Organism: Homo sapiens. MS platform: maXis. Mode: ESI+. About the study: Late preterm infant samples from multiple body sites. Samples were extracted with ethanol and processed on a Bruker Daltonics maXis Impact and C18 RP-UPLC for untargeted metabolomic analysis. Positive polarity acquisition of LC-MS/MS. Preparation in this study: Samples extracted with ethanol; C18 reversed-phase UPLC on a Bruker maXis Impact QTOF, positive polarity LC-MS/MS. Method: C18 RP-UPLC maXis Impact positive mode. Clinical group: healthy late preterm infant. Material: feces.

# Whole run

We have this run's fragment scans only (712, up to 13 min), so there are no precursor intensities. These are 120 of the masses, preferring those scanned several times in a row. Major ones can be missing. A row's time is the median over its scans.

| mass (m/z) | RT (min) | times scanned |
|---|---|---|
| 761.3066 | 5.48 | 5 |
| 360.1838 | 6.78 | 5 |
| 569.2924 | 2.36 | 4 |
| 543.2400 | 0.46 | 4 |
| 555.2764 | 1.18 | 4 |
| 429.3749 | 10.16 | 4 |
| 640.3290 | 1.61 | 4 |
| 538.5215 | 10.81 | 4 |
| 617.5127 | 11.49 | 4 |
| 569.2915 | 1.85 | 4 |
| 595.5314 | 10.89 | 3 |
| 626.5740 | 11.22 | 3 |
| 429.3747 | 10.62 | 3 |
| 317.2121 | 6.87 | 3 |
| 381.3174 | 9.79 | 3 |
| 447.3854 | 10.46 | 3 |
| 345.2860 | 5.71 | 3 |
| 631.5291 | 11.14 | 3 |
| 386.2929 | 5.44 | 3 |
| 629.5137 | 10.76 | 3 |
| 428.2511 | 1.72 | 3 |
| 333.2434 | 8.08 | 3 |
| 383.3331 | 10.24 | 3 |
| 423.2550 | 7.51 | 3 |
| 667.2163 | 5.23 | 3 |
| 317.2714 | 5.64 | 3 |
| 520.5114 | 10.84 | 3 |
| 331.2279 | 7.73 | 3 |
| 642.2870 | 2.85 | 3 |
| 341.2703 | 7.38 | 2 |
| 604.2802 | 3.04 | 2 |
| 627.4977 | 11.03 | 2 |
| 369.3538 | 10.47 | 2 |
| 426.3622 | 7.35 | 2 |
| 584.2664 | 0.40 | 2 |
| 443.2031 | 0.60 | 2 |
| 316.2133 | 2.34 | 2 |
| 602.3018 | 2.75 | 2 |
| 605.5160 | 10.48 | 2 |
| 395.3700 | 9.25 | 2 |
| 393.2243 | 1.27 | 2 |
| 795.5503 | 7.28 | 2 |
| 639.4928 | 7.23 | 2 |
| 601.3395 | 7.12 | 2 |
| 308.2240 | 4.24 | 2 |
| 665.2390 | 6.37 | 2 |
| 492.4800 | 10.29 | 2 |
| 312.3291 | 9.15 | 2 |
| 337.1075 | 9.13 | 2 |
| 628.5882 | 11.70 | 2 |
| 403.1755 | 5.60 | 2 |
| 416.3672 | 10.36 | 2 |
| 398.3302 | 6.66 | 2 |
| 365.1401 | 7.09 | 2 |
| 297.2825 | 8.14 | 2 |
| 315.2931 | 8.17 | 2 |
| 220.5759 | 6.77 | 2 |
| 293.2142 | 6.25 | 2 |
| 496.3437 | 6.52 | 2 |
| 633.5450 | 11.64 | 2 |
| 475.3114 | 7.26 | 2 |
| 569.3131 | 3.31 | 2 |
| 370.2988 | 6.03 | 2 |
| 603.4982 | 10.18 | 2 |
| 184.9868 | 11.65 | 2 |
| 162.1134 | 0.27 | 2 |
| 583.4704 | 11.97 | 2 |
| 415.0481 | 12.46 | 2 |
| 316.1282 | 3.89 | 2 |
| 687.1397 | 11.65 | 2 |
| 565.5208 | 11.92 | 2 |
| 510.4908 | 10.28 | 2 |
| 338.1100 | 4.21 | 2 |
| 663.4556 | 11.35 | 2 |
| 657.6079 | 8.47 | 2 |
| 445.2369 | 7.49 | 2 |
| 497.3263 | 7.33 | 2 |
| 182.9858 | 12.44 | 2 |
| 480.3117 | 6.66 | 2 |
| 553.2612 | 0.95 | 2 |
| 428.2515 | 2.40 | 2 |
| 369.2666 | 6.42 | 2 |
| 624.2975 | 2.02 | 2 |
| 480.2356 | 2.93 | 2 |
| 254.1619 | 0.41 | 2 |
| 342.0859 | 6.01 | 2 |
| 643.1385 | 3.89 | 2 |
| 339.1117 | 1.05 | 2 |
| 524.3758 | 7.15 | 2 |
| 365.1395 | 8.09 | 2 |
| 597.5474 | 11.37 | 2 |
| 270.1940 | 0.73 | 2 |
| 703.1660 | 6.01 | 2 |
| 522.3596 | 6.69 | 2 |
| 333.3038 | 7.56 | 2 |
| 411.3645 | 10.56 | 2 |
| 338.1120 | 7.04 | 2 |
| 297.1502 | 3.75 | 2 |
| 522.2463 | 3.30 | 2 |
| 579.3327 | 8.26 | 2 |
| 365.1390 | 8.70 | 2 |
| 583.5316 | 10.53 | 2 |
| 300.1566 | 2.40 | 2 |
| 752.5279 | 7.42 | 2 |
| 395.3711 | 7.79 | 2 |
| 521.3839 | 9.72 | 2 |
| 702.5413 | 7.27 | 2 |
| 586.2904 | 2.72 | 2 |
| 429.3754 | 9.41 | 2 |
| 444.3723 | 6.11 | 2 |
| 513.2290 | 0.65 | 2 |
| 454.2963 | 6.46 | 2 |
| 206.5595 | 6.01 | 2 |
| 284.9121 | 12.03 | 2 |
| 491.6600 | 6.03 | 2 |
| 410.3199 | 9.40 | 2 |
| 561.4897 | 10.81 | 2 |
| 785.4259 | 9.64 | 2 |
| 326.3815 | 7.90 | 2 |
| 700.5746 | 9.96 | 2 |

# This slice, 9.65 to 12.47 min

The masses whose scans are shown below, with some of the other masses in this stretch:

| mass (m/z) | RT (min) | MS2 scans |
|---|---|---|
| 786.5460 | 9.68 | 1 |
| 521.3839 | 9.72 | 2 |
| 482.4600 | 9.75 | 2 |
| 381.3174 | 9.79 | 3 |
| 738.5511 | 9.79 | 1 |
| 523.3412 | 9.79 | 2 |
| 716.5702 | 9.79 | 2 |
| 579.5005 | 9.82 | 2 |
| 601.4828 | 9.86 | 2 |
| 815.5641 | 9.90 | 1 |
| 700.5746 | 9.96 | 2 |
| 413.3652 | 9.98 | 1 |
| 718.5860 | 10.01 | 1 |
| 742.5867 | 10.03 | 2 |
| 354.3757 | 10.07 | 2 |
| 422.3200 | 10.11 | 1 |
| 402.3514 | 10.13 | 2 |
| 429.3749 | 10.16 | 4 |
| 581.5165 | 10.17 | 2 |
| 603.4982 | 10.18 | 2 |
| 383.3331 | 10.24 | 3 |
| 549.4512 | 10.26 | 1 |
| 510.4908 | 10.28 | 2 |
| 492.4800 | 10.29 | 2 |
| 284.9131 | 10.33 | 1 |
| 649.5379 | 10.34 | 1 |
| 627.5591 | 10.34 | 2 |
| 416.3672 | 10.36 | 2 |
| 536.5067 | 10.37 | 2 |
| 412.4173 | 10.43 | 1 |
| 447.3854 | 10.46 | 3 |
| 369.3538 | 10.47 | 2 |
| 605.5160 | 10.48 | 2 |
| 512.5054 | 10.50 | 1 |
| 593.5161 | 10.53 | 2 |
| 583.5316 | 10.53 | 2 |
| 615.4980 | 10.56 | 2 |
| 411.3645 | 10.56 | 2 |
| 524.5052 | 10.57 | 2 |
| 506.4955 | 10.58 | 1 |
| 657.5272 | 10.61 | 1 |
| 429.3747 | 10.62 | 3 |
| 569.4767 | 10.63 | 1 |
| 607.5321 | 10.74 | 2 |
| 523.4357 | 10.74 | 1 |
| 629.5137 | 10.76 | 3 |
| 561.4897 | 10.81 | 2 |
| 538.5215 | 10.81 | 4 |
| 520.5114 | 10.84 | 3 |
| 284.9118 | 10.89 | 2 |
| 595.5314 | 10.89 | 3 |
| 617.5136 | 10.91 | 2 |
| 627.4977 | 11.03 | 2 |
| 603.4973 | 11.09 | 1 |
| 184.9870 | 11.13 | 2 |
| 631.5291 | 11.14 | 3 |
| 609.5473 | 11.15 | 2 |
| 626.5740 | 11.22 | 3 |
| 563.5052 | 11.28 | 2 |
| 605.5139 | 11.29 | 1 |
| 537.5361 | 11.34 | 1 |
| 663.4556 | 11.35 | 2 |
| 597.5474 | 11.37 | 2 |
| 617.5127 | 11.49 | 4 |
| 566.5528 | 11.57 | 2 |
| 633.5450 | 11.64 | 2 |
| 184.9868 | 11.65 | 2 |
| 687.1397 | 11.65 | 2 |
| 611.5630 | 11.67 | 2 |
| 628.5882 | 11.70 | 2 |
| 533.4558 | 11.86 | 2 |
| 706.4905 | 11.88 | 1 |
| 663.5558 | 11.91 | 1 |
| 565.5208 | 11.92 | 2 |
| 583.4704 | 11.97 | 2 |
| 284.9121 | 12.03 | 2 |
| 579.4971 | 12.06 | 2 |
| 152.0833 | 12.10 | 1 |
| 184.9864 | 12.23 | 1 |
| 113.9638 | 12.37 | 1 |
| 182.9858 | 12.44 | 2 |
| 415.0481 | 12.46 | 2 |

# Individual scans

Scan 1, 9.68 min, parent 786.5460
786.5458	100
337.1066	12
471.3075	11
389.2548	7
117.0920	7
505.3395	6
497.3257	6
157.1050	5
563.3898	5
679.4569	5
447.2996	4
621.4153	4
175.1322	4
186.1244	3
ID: Best ion formula, uncertain: C44H78NNaO7P+. Another ion of the same compound would help confirm this.

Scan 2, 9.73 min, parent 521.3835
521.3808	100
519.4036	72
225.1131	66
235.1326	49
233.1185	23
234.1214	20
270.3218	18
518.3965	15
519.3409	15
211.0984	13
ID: Best ion formula, uncertain: C29H54NaO6+. A better scan would help confirm this.
Peak formulas, by exact mass:
- 521.3808 = precursor
- 211.0984 = C11H15O4+

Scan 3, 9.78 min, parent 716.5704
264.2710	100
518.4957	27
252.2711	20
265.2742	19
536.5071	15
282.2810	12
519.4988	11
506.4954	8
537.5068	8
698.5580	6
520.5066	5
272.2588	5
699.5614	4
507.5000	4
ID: Probably HexCer 34:1;O3, C40H77NO9, as [M+H]+.
Peak formulas, by exact mass:
- 698.5580 = C40H76NO8+ (loss of H2O)
- 537.5068 = C38H65O+
- 536.5071 = C34H66NO3+ (loss of C6H12O6)
- 520.5066 = C34H66NO2+ (loss of C6H12O7)
- 518.4957 = C34H64NO2+ (loss of C6H14O7)
- 506.4954 = C33H64NO2+
- 282.2810 = C18H36NO+
- 272.2588 = C16H34NO2+
- 264.2710 = C18H34N+
- 252.2711 = C17H34N+

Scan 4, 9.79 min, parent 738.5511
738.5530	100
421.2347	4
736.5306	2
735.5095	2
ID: Appears at about the same time as scan 3, and the two masses fit one molecule, C40H77NO9, as [M+H]+ there and [M+Na]+ here. A weak lead: HexCer 34:1;O3, C40H77NO9, [M+Na]+. Another ion of the same compound would help confirm this.

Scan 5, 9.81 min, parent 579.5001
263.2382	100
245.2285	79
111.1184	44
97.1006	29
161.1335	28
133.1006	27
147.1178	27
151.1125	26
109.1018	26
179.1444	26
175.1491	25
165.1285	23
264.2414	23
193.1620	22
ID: Best ion formula, uncertain: C36H67O5+.
Peak formulas, by exact mass:
- 263.2382 = C18H31O+
- 245.2285 = C18H29+
- 179.1444 = C12H19O+
- 175.1491 = C13H19+
- 165.1285 = C11H17O+
- 161.1335 = C12H17+
- 151.1125 = C10H15O+
- 147.1178 = C11H15+
- 133.1006 = C10H13+
- 111.1184 = C8H15+
- 109.1018 = C8H13+
- 97.1006 = C7H13+
Structure candidates for C36H66O5 [M+H]+, most likely first:
- 0.16 CCCCCCC(O)CC=CCCCCCCCC(=O)OC(CC=CCCCCCCCC(=O)O)CCCCCC
- 0.07 CCCCCCC(O)CC=CCCCCCCCC(=O)OC(=O)CCCCCCCC=CCC(O)CCCCCC
- 0.05 CCCCCCC(CC=CCCCCCCCC(=O)O)OC(CC=CCCCCCCCC(=O)O)CCCCCC
- 0.03 10-[(Z)-10-hydroxyoctadec-12-enoyl]oxyoctadec-12-enoic acid, CCCCCC=CCC(O)CCCCCCCCC(=O)OC(CC=CCCCCC)CCCCCCCCC(=O)O
- 0.69 none of these

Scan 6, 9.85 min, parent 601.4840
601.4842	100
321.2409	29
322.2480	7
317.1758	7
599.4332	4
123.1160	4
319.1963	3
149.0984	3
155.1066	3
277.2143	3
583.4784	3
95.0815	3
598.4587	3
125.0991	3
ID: Best ion formula, uncertain: C36H66NaO5+. A better scan would help confirm this.
Peak formulas, by exact mass:
- 601.4842 = precursor
- 583.4784 = C36H64NaO4+ (loss of H2O)
- 277.2143 = C16H30NaO2+
- 149.0984 = C10H13O+

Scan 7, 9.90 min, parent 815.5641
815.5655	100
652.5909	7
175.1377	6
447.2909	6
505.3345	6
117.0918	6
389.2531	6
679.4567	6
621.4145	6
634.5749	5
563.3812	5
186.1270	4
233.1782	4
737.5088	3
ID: Best ion formula, uncertain: C46H81NaO8P+. Another ion of the same compound would help confirm this.
Peak formulas, by exact mass:
- 815.5655 = precursor
- 737.5088 = C40H75NaO8P+ (loss of C6H6)
- 563.3812 = C31H57NaO5P+
- 233.1782 = C12H25O4+
- 117.0918 = C6H13O2+

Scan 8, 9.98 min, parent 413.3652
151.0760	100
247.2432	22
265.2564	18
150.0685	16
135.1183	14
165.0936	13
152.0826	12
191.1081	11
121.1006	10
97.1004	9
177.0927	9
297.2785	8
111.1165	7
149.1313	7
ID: Ion C25H49O4+, likely [M+H]+ of C25H48O4; structure open. A better scan would help confirm this.
Peak formulas, by exact mass:
- 297.2785 = C19H37O2+ (loss of C6H12O2)
- 265.2564 = C18H33O+ (loss of C7H16O3)
- 165.0936 = C10H13O2+
- 151.0760 = C9H11O2+
- 135.1183 = C10H15+
- 121.1006 = C9H13+
- 111.1165 = C8H15+
- 97.1004 = C7H13+

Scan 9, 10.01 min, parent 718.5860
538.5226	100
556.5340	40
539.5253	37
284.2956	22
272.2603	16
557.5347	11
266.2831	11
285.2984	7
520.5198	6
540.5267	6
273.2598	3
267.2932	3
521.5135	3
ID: A weak lead: HexCer 34:0;O3, C40H79NO9, [M+H]+.
Peak formulas, by exact mass:
- 556.5340 = C34H70NO4+ (loss of C6H10O5)
- 538.5226 = C34H68NO3+ (loss of C6H12O6)
- 284.2956 = C18H38NO+
- 272.2603 = C16H34NO2+
- 266.2831 = C18H36N+

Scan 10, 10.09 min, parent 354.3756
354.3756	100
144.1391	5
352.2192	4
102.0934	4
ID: Ion C23H48NO+, likely [M+H]+ of C23H47NO; structure open. Likely class: Fatty Acyls. A better scan would help confirm this.
Peak formulas, by exact mass:
- 354.3756 = precursor
- 144.1391 = C8H18NO+
- 102.0934 = C5H12NO+
Structure candidates for C23H47NO [M+H]+, most likely first:
- 0.06 N-undecyldodecanamide, CCCCCCCCCCCNC(=O)CCCCCCCCCCC
- 0.05 N-methyldocosanamide, CCCCCCCCCCCCCCCCCCCCCC(=O)NC
- 0.89 none of these

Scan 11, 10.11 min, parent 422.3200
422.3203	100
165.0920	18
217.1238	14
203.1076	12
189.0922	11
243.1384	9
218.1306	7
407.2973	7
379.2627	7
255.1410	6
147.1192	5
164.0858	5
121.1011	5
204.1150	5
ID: Tentative formulas, best first: C27H40N3O+ 0.18.

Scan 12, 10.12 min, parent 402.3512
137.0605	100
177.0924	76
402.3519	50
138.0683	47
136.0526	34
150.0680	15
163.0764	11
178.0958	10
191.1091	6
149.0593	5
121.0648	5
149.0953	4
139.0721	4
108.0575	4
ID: Tentative formulas, best first: C25H44N3O+ 0.20.

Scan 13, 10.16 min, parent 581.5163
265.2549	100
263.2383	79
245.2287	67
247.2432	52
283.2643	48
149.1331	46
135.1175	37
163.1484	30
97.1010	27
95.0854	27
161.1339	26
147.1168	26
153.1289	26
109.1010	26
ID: Best ion formula, uncertain: C36H69O5+.
Peak formulas, by exact mass:
- 283.2643 = C18H35O2+
- 265.2549 = C18H33O+
- 263.2383 = C18H31O+
- 247.2432 = C18H31+
- 245.2287 = C18H29+
- 163.1484 = C12H19+
- 161.1339 = C12H17+
- 153.1289 = C10H17O+
- 149.1331 = C11H17+
- 147.1168 = C11H15+
- 135.1175 = C10H15+
- 109.1010 = C8H13+
- 97.1010 = C7H13+
- 95.0854 = C7H11+

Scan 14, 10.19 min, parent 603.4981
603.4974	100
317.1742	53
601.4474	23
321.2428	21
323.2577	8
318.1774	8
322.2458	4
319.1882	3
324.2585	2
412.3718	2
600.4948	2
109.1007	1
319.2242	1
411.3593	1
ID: Best ion formula, uncertain: C36H68NaO5+.
Peak formulas, by exact mass:
- 603.4974 = precursor
- 319.1882 = C17H28NaO4+
Structure candidates for C36H68O5 [M+Na]+, most likely first:
- 0.09 [(Z,12R)-12-hydroxyoctadec-9-enoyl] 12-hydroxyoctadecanoate, CCCCCCC(O)CC=CCCCCCCCC(=O)OC(=O)CCCCCCCCCCC(O)CCCCCC
- 0.08 10-[(E)-17-carboxyheptadec-6-en-9-yl]oxyoctadecanoic acid, CCCCCC=CCC(CCCCCCCCC(=O)O)OC(CCCCCCCC)CCCCCCCCC(=O)O
- 0.07 12-(12-hydroxyoctadecanoyloxy)octadec-9-enoic acid, CCCCCCC(O)CCCCCCCCCCC(=O)OC(CC=CCCCCCCCC(=O)O)CCCCCC
- 0.76 none of these

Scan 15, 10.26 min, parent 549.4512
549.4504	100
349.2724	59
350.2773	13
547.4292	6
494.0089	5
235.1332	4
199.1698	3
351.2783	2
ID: Tentative formulas, best first: C29H61N2O7+ 0.21.

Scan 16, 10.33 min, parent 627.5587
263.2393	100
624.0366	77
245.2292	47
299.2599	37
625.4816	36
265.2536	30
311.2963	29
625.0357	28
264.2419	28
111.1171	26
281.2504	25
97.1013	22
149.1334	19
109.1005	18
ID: Small ions: 111.1171 C8H15+, 97.1013 C7H13+.

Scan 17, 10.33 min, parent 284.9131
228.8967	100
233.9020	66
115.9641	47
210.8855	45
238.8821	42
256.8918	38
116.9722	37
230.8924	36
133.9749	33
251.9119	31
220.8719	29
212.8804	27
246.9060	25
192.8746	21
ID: Likely inorganic or metal-containing ion.

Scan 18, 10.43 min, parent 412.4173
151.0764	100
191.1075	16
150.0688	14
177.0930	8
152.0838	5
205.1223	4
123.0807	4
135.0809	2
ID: Tentative formulas, best first: C26H54NO2+ 0.73. If right, neutral C26H53NO2, [M+H]+.

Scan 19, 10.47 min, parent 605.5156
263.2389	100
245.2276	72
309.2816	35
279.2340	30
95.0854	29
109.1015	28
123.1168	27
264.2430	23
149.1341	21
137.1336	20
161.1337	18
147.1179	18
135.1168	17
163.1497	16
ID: Ion C36H70NaO5+, likely [M+Na]+ of C36H70O5; structure open. Likely class: Fatty Acyls. Another ion of the same compound would help confirm this.
Peak formulas, by exact mass:
- 309.2816 = C20H37O2+
- 279.2340 = C18H31O2+
- 263.2389 = C18H31O+
- 163.1497 = C12H19+
- 161.1337 = C12H17+
- 149.1341 = C11H17+
- 147.1179 = C11H15+
- 137.1336 = C10H17+
- 123.1168 = C9H15+
- 109.1015 = C8H13+
- 95.0854 = C7H11+

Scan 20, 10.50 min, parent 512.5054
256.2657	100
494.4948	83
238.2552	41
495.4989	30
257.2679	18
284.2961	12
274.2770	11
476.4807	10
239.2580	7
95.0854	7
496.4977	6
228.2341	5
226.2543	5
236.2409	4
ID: Ion C32H66NO3+, likely [M+H]+ of C32H65NO3; structure open. Likely class: Sphingolipids.
Peak formulas, by exact mass:
- 494.4948 = C32H64NO2+ (loss of H2O)
- 476.4807 = C32H62NO+ (loss of 2 H2O)
- 284.2961 = C18H38NO+
- 274.2770 = C16H36NO2+
- 256.2657 = C16H34NO+
- 238.2552 = C16H32N+
- 236.2409 = C16H30N+
- 228.2341 = C14H30NO+
- 226.2543 = C15H32N+
- 95.0854 = C7H11+

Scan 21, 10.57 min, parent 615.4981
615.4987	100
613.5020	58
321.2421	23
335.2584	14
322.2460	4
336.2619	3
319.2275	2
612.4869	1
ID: Best ion formula, uncertain: C37H68NaO5+. Another ion of the same compound would help confirm this.

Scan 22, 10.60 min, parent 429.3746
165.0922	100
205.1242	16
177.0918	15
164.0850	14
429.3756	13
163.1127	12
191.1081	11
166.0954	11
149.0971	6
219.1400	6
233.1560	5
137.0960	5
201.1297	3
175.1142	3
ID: Ion C29H49O2+, likely [M+H]+ of C29H48O2; structure open.
Peak formulas, by exact mass:
- 429.3756 = precursor
- 233.1560 = C15H21O2+ (loss of C14H28)
- 219.1400 = C14H19O2+
- 205.1242 = C13H17O2+
- 191.1081 = C12H15O2+
- 177.0918 = C11H13O2+
- 165.0922 = C10H13O2+
- 163.1127 = C11H15O+
- 149.0971 = C10H13O+
- 137.0960 = C9H13O+

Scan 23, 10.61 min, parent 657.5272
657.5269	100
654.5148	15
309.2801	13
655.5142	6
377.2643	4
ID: Best ion formula, uncertain: C36H74NaO8+. Another ion of the same compound would help confirm this.

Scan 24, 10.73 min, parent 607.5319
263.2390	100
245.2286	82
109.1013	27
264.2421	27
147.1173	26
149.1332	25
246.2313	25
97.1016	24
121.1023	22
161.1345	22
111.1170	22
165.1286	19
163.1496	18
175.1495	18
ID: Best ion formula, uncertain: C38H71O5+.
Peak formulas, by exact mass:
- 263.2390 = C18H31O+
- 245.2286 = C18H29+
- 175.1495 = C13H19+
- 165.1286 = C11H17O+
- 163.1496 = C12H19+
- 161.1345 = C12H17+
- 149.1332 = C11H17+
- 147.1173 = C11H15+
- 121.1023 = C9H13+
- 111.1170 = C8H15+
- 109.1013 = C8H13+
- 97.1016 = C7H13+

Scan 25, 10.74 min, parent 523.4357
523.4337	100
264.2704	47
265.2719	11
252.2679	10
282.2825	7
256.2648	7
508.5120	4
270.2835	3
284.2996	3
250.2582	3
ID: The ion is C30H60NaO5+. Another ion of the same compound would help confirm this.

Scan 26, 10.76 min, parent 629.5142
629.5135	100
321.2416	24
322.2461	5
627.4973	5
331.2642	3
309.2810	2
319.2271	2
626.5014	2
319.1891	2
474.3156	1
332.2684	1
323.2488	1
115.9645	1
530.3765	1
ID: Best ion formula, uncertain: C38H70NaO5+.

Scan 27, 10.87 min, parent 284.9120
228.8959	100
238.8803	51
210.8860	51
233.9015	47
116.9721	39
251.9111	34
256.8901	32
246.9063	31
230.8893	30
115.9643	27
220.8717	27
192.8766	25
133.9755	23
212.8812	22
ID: Likely inorganic or metal-containing ion.

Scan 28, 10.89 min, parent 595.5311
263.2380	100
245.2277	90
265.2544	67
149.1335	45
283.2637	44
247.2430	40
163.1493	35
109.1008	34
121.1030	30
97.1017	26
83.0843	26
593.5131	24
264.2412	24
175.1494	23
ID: Best ion formula, uncertain: C37H71O5+.
Peak formulas, by exact mass:
- 283.2637 = C18H35O2+
- 265.2544 = C18H33O+
- 263.2380 = C18H31O+
- 247.2430 = C18H31+
- 245.2277 = C18H29+
- 175.1494 = C13H19+
- 163.1493 = C12H19+
- 149.1335 = C11H17+
- 121.1030 = C9H13+
- 109.1008 = C8H13+
- 97.1017 = C7H13+
- 83.0843 = C6H11+

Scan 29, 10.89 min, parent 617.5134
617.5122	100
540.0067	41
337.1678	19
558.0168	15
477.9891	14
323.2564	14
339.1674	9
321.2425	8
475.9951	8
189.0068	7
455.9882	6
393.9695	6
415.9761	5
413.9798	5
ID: The ion is C37H70NaO5+. Another ion of the same compound would help confirm this.

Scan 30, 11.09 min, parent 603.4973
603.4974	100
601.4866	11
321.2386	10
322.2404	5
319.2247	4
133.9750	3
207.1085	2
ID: Ion C36H68NaO5+, likely [M+Na]+ of C36H68O5; structure open.

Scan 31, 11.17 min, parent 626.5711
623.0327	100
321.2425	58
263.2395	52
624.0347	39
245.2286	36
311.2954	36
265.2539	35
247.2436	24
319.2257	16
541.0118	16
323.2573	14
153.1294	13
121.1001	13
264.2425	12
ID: Ion C38H76NO5+, likely [M+NH4]+ of C38H72O5; structure open.
Peak formulas, by exact mass:
- 323.2573 = C20H35O3+
- 321.2425 = C20H33O3+
- 319.2257 = C20H31O3+
- 311.2954 = C20H39O2+
- 265.2539 = C18H33O+
- 263.2395 = C18H31O+
- 247.2436 = C18H31+
- 245.2286 = C18H29+
- 153.1294 = C10H17O+
- 121.1001 = C9H13+
Structure candidates for C38H72O5 [M+NH4]+, most likely first:
- 0.05 CCCCCCCCCCCCCCCCCC(=O)OCCOC(=O)CCCCCCCC=CCC(O)CCCCCC (in silico)
- 0.04 CCCCCCC(O)CC=CCCCCCCCOCCCOC(=O)CCCCCCCC=CCC(O)CCCCCC
- 0.03 octadecanoyloxy 2-ethenyloctadecaneperoxoate, C=CC(CCCCCCCCCCCCCCCC)C(=O)OOOC(=O)CCCCCCCCCCCCCCCCC
- 0.88 none of these

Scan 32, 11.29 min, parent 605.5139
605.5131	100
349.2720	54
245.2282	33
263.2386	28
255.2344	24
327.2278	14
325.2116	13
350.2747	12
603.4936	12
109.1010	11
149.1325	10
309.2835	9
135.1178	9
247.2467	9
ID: Best ion formula, uncertain: C38H69O5+.
Peak formulas, by exact mass:
- 605.5131 = precursor
- 349.2720 = C22H37O3+
- 309.2835 = C20H37O2+
- 263.2386 = C18H31O+
- 255.2344 = C16H31O2+
- 245.2282 = C18H29+
- 149.1325 = C11H17+
- 135.1178 = C10H15+
- 109.1010 = C8H13+
Structure candidates for C38H70O6 [M+H-H2O]+, most likely first:
- 0.40 CCCCCCC(O)CC=CCCCCCCCC(=O)OCCOC(=O)CCCCCCCC=CCC(O)CCCCCC
- 0.60 none of these

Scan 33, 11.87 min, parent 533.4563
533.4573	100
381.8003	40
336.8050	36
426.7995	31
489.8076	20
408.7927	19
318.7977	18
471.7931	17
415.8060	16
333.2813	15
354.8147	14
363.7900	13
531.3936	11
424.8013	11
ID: The ion is C32H62NaO4+. Another ion of the same compound would help confirm this. Much of the strong signal is not assigned to this ion.

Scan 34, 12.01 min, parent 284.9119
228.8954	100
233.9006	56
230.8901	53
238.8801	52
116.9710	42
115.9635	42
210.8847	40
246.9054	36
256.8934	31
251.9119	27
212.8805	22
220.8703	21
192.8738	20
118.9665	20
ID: Likely inorganic or metal-containing ion.

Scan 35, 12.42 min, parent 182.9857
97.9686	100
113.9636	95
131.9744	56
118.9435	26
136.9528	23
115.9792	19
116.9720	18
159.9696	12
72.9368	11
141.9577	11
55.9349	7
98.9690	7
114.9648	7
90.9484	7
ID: Likely inorganic or metal-containing ion.

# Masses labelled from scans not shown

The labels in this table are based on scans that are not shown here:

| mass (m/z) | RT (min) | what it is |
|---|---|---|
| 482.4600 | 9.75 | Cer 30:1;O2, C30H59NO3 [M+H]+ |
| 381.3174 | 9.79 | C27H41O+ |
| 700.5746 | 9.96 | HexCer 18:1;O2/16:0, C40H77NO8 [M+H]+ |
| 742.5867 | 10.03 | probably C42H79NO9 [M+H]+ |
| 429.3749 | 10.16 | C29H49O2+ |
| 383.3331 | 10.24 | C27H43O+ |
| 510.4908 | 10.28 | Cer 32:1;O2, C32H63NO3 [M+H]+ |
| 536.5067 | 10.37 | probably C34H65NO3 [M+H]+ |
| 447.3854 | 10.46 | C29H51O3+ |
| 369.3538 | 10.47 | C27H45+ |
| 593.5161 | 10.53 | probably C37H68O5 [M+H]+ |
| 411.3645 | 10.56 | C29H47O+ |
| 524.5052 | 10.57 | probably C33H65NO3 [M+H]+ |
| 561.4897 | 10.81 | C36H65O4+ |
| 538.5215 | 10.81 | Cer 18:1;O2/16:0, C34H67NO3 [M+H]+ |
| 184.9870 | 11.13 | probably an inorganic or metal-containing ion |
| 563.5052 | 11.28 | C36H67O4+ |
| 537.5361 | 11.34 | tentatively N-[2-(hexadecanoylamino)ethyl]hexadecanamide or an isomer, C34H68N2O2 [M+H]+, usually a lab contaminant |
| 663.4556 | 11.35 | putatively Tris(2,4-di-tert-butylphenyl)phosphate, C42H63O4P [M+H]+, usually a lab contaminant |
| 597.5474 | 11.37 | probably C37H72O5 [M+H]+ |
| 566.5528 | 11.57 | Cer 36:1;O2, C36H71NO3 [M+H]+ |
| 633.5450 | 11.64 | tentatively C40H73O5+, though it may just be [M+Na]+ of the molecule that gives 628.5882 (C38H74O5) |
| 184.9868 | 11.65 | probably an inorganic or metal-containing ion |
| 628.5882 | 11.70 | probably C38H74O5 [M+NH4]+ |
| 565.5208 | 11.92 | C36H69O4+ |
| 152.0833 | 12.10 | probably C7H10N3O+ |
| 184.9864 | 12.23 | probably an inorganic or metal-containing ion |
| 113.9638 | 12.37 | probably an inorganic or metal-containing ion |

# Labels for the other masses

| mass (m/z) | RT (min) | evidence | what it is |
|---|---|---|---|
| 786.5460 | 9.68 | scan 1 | tentatively C44H78NNaO7P+ |
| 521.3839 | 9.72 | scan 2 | tentatively C29H54NaO6+ |
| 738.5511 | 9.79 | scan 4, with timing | probably [M+Na]+ of the molecule that gives 716.5702 (likely HexCer 34:1;O3) |
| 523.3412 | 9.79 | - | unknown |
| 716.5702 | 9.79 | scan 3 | likely HexCer 34:1;O3, C40H77NO9 [M+H]+ |
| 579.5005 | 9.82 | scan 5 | tentatively C36H67O5+ |
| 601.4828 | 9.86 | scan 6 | tentatively C36H66NaO5+ |
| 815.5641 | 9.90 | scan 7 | tentatively C46H81NaO8P+ |
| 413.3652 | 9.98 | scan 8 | probably C25H48O4 [M+H]+ |
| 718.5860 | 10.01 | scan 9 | tentatively HexCer 34:0;O3, C40H79NO9 [M+H]+ |
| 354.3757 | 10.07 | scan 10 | probably C23H47NO [M+H]+ |
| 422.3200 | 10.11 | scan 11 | unknown |
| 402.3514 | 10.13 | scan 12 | unknown |
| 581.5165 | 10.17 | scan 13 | tentatively C36H69O5+ |
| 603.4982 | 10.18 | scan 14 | tentatively C36H68NaO5+ |
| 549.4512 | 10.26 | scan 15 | unknown |
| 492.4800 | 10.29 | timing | probably [M+H-H2O]+ of the molecule that gives 510.4908 (Cer 32:1;O2) |
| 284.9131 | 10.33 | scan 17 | probably an inorganic or metal-containing ion |
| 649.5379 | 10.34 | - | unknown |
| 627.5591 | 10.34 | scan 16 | unknown |
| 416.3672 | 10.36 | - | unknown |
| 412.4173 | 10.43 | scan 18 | unknown |
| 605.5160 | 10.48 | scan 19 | probably C36H70O5 [M+Na]+ |
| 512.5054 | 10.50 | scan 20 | probably C32H65NO3 [M+H]+ |
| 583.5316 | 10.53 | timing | probably [M+H]+ of the molecule that gives 605.5160 (C36H70O5) |
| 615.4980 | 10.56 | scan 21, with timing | probably [M+Na]+ of the molecule that gives 593.5161 (C37H68O5) |
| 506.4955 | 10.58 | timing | probably [M+H-H2O]+ of the molecule that gives 524.5052 (C33H65NO3) |
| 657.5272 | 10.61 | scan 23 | tentatively C36H74NaO8+ |
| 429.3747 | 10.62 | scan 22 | probably C29H48O2 [M+H]+ |
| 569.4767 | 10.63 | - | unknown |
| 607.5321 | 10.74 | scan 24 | tentatively C38H71O5+ |
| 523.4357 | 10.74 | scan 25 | probably C30H60NaO5+ |
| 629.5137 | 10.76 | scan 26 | tentatively C38H70NaO5+ |
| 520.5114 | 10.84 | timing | probably [M+H-H2O]+ of the molecule that gives 538.5215 (Cer 18:1;O2/16:0) |
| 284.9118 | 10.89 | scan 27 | probably an inorganic or metal-containing ion |
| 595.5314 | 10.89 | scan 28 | tentatively C37H71O5+ |
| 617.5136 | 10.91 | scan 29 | probably C37H70NaO5+ |
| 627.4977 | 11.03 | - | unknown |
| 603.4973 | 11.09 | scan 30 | probably C36H68O5 [M+Na]+ |
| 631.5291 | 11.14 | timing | probably [M+Na]+ of the molecule that gives 626.5740 (C38H72O5) |
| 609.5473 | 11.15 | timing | probably [M+H]+ of the molecule that gives 626.5740 (C38H72O5) |
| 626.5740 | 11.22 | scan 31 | probably C38H72O5 [M+NH4]+ |
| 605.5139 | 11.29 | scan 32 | tentatively C38H69O5+ |
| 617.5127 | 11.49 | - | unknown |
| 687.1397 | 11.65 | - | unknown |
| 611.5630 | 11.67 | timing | probably [M+H]+ of the molecule that gives 628.5882 (C38H74O5) |
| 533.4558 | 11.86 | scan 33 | probably C32H62NaO4+ (the spectrum may be mixed) |
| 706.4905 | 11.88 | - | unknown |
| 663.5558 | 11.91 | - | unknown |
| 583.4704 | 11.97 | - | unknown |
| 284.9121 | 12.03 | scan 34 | probably an inorganic or metal-containing ion |
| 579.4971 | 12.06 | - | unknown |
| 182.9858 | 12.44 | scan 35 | probably an inorganic or metal-containing ion |
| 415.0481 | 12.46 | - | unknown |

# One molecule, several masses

- At 9.79 min, 2 masses probably come from one molecule, likely HexCer 34:1;O3 (C40H77NO9): 716.5702 [M+H]+ and 738.5511 [M+Na]+.
- At 10.28 min, 2 masses probably come from one molecule, Cer 32:1;O2 (C32H63NO3): 510.4908 [M+H]+ and 492.4800 [M+H-H2O]+.
- At 10.48 min, 2 masses probably come from one molecule, C36H70O5: 605.5160 [M+Na]+ and 583.5316 [M+H]+.
- At 10.53 min, 2 masses probably come from one molecule, C37H68O5: 593.5161 [M+H]+ and 615.4980 [M+Na]+.
- At 10.57 min, 2 masses probably come from one molecule, C33H65NO3: 524.5052 [M+H]+ and 506.4955 [M+H-H2O]+.
- At 10.81 min, 2 masses probably come from one molecule, Cer 18:1;O2/16:0 (C34H67NO3): 538.5215 [M+H]+ and 520.5114 [M+H-H2O]+.
- At 11.22 min, 3 masses probably come from one molecule, C38H72O5: 626.5740 [M+NH4]+, 609.5473 [M+H]+ and 631.5291 [M+Na]+.
- At 11.70 min, 2 masses probably come from one molecule, C38H74O5: 628.5882 [M+NH4]+ and 611.5630 [M+H]+.